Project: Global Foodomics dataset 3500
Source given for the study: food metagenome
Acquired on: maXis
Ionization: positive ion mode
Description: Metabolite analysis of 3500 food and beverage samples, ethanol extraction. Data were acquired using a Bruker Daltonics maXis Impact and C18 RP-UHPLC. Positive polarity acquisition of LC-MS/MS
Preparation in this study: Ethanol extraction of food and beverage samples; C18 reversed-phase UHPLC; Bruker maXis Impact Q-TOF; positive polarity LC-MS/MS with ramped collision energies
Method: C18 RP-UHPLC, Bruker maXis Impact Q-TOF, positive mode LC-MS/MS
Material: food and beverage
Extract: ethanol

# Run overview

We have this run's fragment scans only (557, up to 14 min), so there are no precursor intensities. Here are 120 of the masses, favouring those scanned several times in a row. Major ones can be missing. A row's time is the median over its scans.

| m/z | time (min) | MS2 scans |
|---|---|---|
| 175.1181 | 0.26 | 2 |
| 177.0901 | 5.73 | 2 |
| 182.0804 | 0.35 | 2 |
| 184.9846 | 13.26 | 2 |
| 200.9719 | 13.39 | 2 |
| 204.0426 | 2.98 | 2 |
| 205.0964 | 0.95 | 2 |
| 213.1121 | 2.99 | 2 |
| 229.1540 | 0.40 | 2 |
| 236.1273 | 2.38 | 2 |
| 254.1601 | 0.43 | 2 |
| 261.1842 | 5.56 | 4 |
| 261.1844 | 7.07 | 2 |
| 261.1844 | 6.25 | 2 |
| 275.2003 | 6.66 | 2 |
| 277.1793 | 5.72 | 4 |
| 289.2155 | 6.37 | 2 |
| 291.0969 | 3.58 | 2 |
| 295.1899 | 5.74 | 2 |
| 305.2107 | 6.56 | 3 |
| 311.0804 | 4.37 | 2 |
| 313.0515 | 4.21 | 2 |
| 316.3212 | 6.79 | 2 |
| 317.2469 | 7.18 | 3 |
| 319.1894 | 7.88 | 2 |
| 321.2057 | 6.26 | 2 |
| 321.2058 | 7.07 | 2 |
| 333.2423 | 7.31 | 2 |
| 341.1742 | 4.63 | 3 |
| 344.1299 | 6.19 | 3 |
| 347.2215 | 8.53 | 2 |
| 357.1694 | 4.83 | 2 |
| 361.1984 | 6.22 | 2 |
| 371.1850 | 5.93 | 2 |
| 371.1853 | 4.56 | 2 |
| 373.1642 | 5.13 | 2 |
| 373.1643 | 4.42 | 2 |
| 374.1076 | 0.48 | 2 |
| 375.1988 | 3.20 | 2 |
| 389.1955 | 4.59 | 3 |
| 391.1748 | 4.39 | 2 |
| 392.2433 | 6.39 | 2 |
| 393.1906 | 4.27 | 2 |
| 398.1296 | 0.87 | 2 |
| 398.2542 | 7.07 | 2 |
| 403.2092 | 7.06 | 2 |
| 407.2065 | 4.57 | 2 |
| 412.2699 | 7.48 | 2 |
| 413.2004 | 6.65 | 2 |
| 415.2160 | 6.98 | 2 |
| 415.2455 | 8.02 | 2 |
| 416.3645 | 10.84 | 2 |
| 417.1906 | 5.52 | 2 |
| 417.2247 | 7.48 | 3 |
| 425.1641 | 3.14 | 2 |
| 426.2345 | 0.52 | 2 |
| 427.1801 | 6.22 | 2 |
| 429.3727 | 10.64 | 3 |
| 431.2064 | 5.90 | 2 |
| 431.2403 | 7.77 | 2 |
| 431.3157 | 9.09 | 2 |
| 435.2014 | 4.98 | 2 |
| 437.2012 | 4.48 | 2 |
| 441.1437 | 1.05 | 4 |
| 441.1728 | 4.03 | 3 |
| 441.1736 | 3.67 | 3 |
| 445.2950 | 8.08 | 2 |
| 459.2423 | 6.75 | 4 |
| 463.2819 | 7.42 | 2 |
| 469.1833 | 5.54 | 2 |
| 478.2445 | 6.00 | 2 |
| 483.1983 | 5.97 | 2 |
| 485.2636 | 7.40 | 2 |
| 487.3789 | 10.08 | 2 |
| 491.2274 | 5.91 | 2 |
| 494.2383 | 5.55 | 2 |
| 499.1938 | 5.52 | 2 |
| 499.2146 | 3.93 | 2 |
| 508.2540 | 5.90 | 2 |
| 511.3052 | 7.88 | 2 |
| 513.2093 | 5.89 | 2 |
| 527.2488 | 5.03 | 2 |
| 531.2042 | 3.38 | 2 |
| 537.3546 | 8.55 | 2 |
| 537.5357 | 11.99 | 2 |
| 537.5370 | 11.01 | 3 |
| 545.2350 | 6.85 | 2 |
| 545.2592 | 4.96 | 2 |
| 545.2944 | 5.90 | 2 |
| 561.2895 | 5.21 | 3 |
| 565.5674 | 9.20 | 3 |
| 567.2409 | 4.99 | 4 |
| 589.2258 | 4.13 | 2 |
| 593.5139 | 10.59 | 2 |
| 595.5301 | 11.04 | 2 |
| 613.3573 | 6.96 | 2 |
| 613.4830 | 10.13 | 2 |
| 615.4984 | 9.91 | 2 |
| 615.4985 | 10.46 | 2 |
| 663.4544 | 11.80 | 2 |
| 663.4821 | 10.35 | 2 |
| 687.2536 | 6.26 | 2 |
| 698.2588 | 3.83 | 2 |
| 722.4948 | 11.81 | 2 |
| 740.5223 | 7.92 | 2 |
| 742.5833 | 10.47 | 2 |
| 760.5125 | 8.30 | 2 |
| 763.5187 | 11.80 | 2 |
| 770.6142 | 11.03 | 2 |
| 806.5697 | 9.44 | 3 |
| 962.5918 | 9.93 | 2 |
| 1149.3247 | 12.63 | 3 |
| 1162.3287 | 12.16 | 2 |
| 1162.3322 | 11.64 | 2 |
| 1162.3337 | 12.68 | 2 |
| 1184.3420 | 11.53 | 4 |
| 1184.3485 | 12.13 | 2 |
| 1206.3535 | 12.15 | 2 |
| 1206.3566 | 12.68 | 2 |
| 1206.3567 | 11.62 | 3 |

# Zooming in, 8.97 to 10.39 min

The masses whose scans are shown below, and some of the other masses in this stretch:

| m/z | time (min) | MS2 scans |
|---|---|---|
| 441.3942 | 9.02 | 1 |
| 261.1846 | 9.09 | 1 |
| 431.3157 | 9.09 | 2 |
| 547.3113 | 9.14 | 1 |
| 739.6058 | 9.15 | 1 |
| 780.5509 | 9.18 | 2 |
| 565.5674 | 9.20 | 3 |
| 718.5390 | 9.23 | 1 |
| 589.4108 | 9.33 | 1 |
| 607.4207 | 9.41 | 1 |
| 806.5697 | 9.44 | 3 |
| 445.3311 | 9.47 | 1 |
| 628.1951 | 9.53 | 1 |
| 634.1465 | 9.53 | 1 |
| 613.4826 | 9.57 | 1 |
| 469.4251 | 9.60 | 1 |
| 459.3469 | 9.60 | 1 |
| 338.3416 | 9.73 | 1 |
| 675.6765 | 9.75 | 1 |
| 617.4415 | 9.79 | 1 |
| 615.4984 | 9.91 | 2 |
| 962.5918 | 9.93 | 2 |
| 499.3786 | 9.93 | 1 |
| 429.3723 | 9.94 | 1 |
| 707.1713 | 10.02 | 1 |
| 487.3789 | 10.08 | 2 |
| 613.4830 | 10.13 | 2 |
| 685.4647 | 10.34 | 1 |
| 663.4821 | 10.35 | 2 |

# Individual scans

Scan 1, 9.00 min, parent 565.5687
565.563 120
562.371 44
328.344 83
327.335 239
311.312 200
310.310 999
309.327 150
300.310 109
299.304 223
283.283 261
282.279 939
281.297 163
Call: [M+H]+ of C36H72N2O2; a weak lead is N-[2-(hexadecanoylamino)ethyl]octadecanamide, CCCCCCCCCCCCCCCCCC(=O)NCCNC(=O)CCCCCCCCCCCCCCC or something close to it. (p = 0.52). Class: Fatty Acyls.
Peak formulas, by exact mass:
- 565.563: C36H73N2O2+ (precursor)
- 327.335: C20H43N2O+
- 310.310: C20H40NO+
- 309.327: C20H41N2+
- 299.304: C18H39N2O+
- 282.279: C18H36NO+
Chance of each structure for C36H72N2O2 [M+H]+:
- N-[2-(hexadecanoylamino)ethyl]octadecanamide, CCCCCCCCCCCCCCCCCC(=O)NCCNC(=O)CCCCCCCCCCCCCCC 43%
- other 57%

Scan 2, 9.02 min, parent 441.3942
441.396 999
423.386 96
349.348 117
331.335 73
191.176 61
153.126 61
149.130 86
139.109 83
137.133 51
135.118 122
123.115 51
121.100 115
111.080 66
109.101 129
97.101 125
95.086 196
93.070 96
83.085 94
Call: Tentatively the lipid MG 24:1 (C27H52O4, [M+H]+). (p = 0.64).
Peak formulas, by exact mass:
- 441.396: C27H53O4+ (precursor)
- 349.348: C24H45O+ (loss of C3H8O3)
- 331.335: C24H43+
- 153.126: C10H17O+
- 123.115: C9H15+
- 121.100: C9H13+
- 111.080: C7H11O+
- 109.101: C8H13+
- 97.101: C7H13+
- 95.086: C7H11+
- 93.070: C7H9+
- 83.085: C6H11+

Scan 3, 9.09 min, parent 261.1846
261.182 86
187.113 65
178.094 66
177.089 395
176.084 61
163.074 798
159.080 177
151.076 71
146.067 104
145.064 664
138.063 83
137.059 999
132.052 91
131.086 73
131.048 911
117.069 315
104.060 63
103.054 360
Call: [M+H-H2O]+ of C17H26O3; a weak lead is Paradol, CCCCCCCC(=O)CCc1ccc(O)c(OC)c1 or something close to it. (p = 0.52). Class: Phenols.
Peak formulas, by exact mass:
- 261.182: C17H25O2+ (precursor)
- 177.089: C11H13O2+ (loss of C6H12)
- 163.074: C10H11O2+ (loss of C7H14)
- 159.080: C11H11O+
- 151.076: C9H11O2+
- 145.064: C10H9O+
- 131.048: C9H7O+
- 117.069: C9H9+
- 103.054: C8H7+
Chance of each structure for C17H26O3 [M+H-H2O]+:
- Paradol, CCCCCCCC(=O)CCc1ccc(O)c(OC)c1 39%
- other 61%

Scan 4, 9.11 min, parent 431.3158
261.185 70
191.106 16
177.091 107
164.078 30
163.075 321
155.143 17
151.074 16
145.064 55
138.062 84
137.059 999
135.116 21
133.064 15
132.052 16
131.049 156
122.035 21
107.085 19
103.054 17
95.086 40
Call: C27H43O4+; most likely C27H42O4 as [M+H]+. No structure assigned. (p = 0.71).
Peak formulas, by exact mass:
- 261.185: C17H25O2+
- 177.091: C11H13O2+
- 163.075: C10H11O2+
- 145.064: C10H9O+
- 131.049: C9H7O+
Chance of each structure for C27H42O4 [M+H]+:
- CCCCCC1CC(CCc2ccc(O)c(OC)c2)OC(C=C(C)CCC=C(C)C)O1 49%
- other 51%

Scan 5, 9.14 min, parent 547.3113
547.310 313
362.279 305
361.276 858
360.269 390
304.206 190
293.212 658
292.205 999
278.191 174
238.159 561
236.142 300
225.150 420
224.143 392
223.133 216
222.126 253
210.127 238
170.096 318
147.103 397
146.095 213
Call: Unknown.

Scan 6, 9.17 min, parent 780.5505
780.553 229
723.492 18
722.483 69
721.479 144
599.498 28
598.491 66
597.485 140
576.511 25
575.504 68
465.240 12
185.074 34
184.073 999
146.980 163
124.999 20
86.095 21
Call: Ion formula probably C42H80NNaO8P+. (p = 0.62). Class: Glycerophospholipids.
Peak formulas, by exact mass:
- 780.553: C42H80NNaO8P+ (precursor)
- 721.479: C39H71NaO8P+ (loss of C3H9N)
- 146.980: C2H5NaO4P+

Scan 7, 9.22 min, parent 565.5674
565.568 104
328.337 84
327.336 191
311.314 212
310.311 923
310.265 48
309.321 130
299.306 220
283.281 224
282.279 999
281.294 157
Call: [M+H]+ of C36H72N2O2; a weak lead is N-[2-(hexadecanoylamino)ethyl]octadecanamide, CCCCCCCCCCCCCCCCCC(=O)NCCNC(=O)CCCCCCCCCCCCCCC or something close to it. (p = 0.52).
Peak formulas, by exact mass:
- 565.568: C36H73N2O2+ (precursor)
- 327.336: C20H43N2O+
- 310.311: C20H40NO+
- 299.306: C18H39N2O+
- 282.279: C18H36NO+
- 281.294: C18H37N2+
Chance of each structure for C36H72N2O2 [M+H]+:
- N-[2-(hexadecanoylamino)ethyl]octadecanamide, CCCCCCCCCCCCCCCCCC(=O)NCCNC(=O)CCCCCCCCCCCCCCC 43%
- other 57%

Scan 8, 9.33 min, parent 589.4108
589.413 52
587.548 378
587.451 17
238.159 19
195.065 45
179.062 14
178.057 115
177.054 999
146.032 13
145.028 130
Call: C35H57O7+; most likely C35H56O7 as [M+H]+. No structure assigned. (p = 0.72).
Peak formulas, by exact mass:
- 589.413: C35H57O7+ (precursor)
- 195.065: C10H11O4+
- 177.054: C10H9O3+
- 145.028: C9H5O2+
Chance of each structure for C35H56O7 [M+H]+:
- COc1cc(C=CC(=O)OCC2COC(=O)CCCCCCCCCCCCCCCCCCCCCO2)ccc1O 40%
- other 60%

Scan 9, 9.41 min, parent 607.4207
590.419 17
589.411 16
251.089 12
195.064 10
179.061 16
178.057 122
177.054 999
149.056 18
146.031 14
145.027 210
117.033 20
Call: Composition C35H59O8+; not identified further. (p = 0.99). Class: Cinnamic acids and derivatives.
Peak formulas, by exact mass:
- 177.054: C10H9O3+
- 145.027: C9H5O2+

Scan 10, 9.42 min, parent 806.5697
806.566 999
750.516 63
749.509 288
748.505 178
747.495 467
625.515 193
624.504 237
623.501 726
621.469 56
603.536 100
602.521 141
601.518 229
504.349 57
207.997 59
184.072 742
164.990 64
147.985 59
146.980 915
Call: Composition C46H81NO8P+; not identified further. (p = 0.95). Class: Glycerophospholipids.
Peak formulas, by exact mass:
- 806.566: C46H81NO8P+ (precursor)
- 749.509: C43H74O8P+ (loss of C3H7N)
- 747.495: C43H72O8P+ (loss of C3H9N)
- 603.536: C39H71O4+
- 601.518: C39H69O4+
- 184.072: C5H15NO4P+

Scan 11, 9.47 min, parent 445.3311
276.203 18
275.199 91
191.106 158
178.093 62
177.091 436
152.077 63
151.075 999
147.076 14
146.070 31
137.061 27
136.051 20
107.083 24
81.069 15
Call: Tentatively CCCCCC1CC(CCc2ccc(OC)c(OC)c2)OC(C=C(C)CCC=C(C)C)O1 (C28H44O4, [M+H]+). (p = 0.66).
Peak formulas, by exact mass:
- 275.199: C18H27O2+
- 191.106: C12H15O2+
- 177.091: C11H13O2+
- 151.075: C9H11O2+
Chance of each structure for C28H44O4 [M+H]+:
- CCCCCC1CC(CCc2ccc(OC)c(OC)c2)OC(C=C(C)CCC=C(C)C)O1 66%
- other 34%

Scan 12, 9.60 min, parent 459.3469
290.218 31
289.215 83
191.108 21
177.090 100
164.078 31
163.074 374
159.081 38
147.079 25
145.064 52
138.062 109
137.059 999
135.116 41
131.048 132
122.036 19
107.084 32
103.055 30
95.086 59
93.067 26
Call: Ion formula probably C29H47O4+. (p = 0.73).
Peak formulas, by exact mass:
- 289.215: C19H29O2+
- 177.090: C11H13O2+
- 163.074: C10H11O2+
- 145.064: C10H9O+
- 135.116: C10H15+
- 131.048: C9H7O+
- 95.086: C7H11+

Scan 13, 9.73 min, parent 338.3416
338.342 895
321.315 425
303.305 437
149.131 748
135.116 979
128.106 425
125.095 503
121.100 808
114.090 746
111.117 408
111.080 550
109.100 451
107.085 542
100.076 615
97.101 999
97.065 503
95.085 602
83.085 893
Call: C22H43NO, seen as [M+H]+: FA 22:1 amide.
Peak formulas, by exact mass:
- 338.342: C22H44NO+ (precursor)
- 321.315: C22H41O+ (loss of NH3)
- 303.305: C22H39+ (loss of H2O + NH3)
- 149.131: C11H17+
- 135.116: C10H15+
- 128.106: C7H14NO+
- 125.095: C8H13O+
- 121.100: C9H13+
- 114.090: C6H12NO+
- 111.117: C8H15+
- 111.080: C7H11O+
- 109.100: C8H13+
- 107.085: C8H11+
- 100.076: C5H10NO+
- 97.101: C7H13+
- 97.065: C6H9O+
- 95.085: C7H11+
- 83.085: C6H11+

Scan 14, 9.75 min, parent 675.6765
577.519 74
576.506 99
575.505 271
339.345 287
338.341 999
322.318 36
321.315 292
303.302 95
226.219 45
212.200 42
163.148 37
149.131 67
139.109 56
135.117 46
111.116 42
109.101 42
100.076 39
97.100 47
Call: Appears at about the same time as scan 13, and together they fit one molecule, C22H43NO, as [M+H]+ there and [2M+H]+ here. So this ion is probably C44H87N2O2+.
Peak formulas, by exact mass:
- 338.341: C22H44NO+
- 321.315: C22H41O+
- 303.302: C22H39+
- 212.200: C13H26NO+
- 149.131: C11H17+
- 135.117: C10H15+
- 111.116: C8H15+
- 109.101: C8H13+
- 97.100: C7H13+

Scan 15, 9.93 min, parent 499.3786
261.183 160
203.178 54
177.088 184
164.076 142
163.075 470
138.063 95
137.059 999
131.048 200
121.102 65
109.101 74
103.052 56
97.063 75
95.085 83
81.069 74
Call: Ion formula probably C32H51O4+. This spectrum alone may not be enough to confirm it. (p = 0.54).
Peak formulas, by exact mass:
- 261.183: C17H25O2+
- 203.178: C15H23+
- 163.075: C10H11O2+
- 131.048: C9H7O+
- 121.102: C9H13+
- 109.101: C8H13+
- 97.063: C6H9O+
- 95.085: C7H11+
- 81.069: C6H9+

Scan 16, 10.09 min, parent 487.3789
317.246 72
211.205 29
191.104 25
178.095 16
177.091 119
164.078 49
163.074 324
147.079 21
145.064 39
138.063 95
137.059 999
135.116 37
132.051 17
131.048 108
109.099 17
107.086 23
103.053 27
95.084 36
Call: Ion formula probably C31H51O4+. (p = 0.58).
Peak formulas, by exact mass:
- 317.246: C21H33O2+
- 177.091: C11H13O2+
- 163.074: C10H11O2+
- 131.048: C9H7O+

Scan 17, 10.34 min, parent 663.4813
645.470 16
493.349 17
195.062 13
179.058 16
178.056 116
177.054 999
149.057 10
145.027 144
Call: Composition C39H67O8+; not identified further. (p = 0.99). Class: Cinnamic acids and derivatives.
Peak formulas, by exact mass:
- 177.054: C10H9O3+
- 145.027: C9H5O2+

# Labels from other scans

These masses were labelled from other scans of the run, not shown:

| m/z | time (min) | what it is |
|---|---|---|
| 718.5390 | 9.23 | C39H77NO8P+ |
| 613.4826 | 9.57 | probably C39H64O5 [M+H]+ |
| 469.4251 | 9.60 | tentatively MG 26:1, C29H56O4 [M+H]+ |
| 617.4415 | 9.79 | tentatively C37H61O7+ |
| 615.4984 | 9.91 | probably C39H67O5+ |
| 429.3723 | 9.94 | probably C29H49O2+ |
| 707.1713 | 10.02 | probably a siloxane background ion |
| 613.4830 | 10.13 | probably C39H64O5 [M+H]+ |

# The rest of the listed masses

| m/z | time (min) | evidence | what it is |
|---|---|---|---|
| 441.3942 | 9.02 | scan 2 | tentatively MG 24:1, C27H52O4 [M+H]+ |
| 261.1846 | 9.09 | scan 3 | tentatively Paradol or an isomer, C17H26O3 [M+H-H2O]+ |
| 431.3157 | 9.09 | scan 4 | probably C27H42O4 [M+H]+ |
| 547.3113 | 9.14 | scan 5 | unknown |
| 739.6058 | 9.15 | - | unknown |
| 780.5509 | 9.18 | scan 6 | tentatively C42H80NNaO8P+ |
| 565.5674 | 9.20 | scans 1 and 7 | tentatively N-[2-(hexadecanoylamino)ethyl]octadecanamide or an isomer, C36H72N2O2 [M+H]+, usually a lab contaminant |
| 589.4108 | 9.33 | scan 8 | probably C35H56O7 [M+H]+ |
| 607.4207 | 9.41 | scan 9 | C35H59O8+ |
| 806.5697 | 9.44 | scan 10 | C46H81NO8P+ |
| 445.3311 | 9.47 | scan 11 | tentatively CCCCCC1CC(CCc2ccc(OC)c(OC)c2)OC(C=C(C)CCC=C(C)C)O1, C28H44O4 [M+H]+ |
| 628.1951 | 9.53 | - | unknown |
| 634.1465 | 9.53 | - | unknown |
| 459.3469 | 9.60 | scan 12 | tentatively C29H47O4+ |
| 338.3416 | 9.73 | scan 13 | putatively FA 22:1 amide, C22H43NO [M+H]+, usually a lab contaminant |
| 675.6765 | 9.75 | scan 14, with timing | probably [2M+H]+ of the molecule that gives 338.3416 (putatively FA 22:1 amide), usually a lab contaminant |
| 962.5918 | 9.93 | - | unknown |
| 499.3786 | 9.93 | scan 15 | tentatively C32H51O4+ |
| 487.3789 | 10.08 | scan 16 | tentatively C31H51O4+ |
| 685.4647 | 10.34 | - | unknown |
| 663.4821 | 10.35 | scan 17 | C39H67O8+ |

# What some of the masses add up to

- At 9.73 min, 2 masses probably come from one molecule, putatively FA 22:1 amide (C22H43NO), usually a lab contaminant: 338.3416 [M+H]+ and 675.6765 [2M+H]+.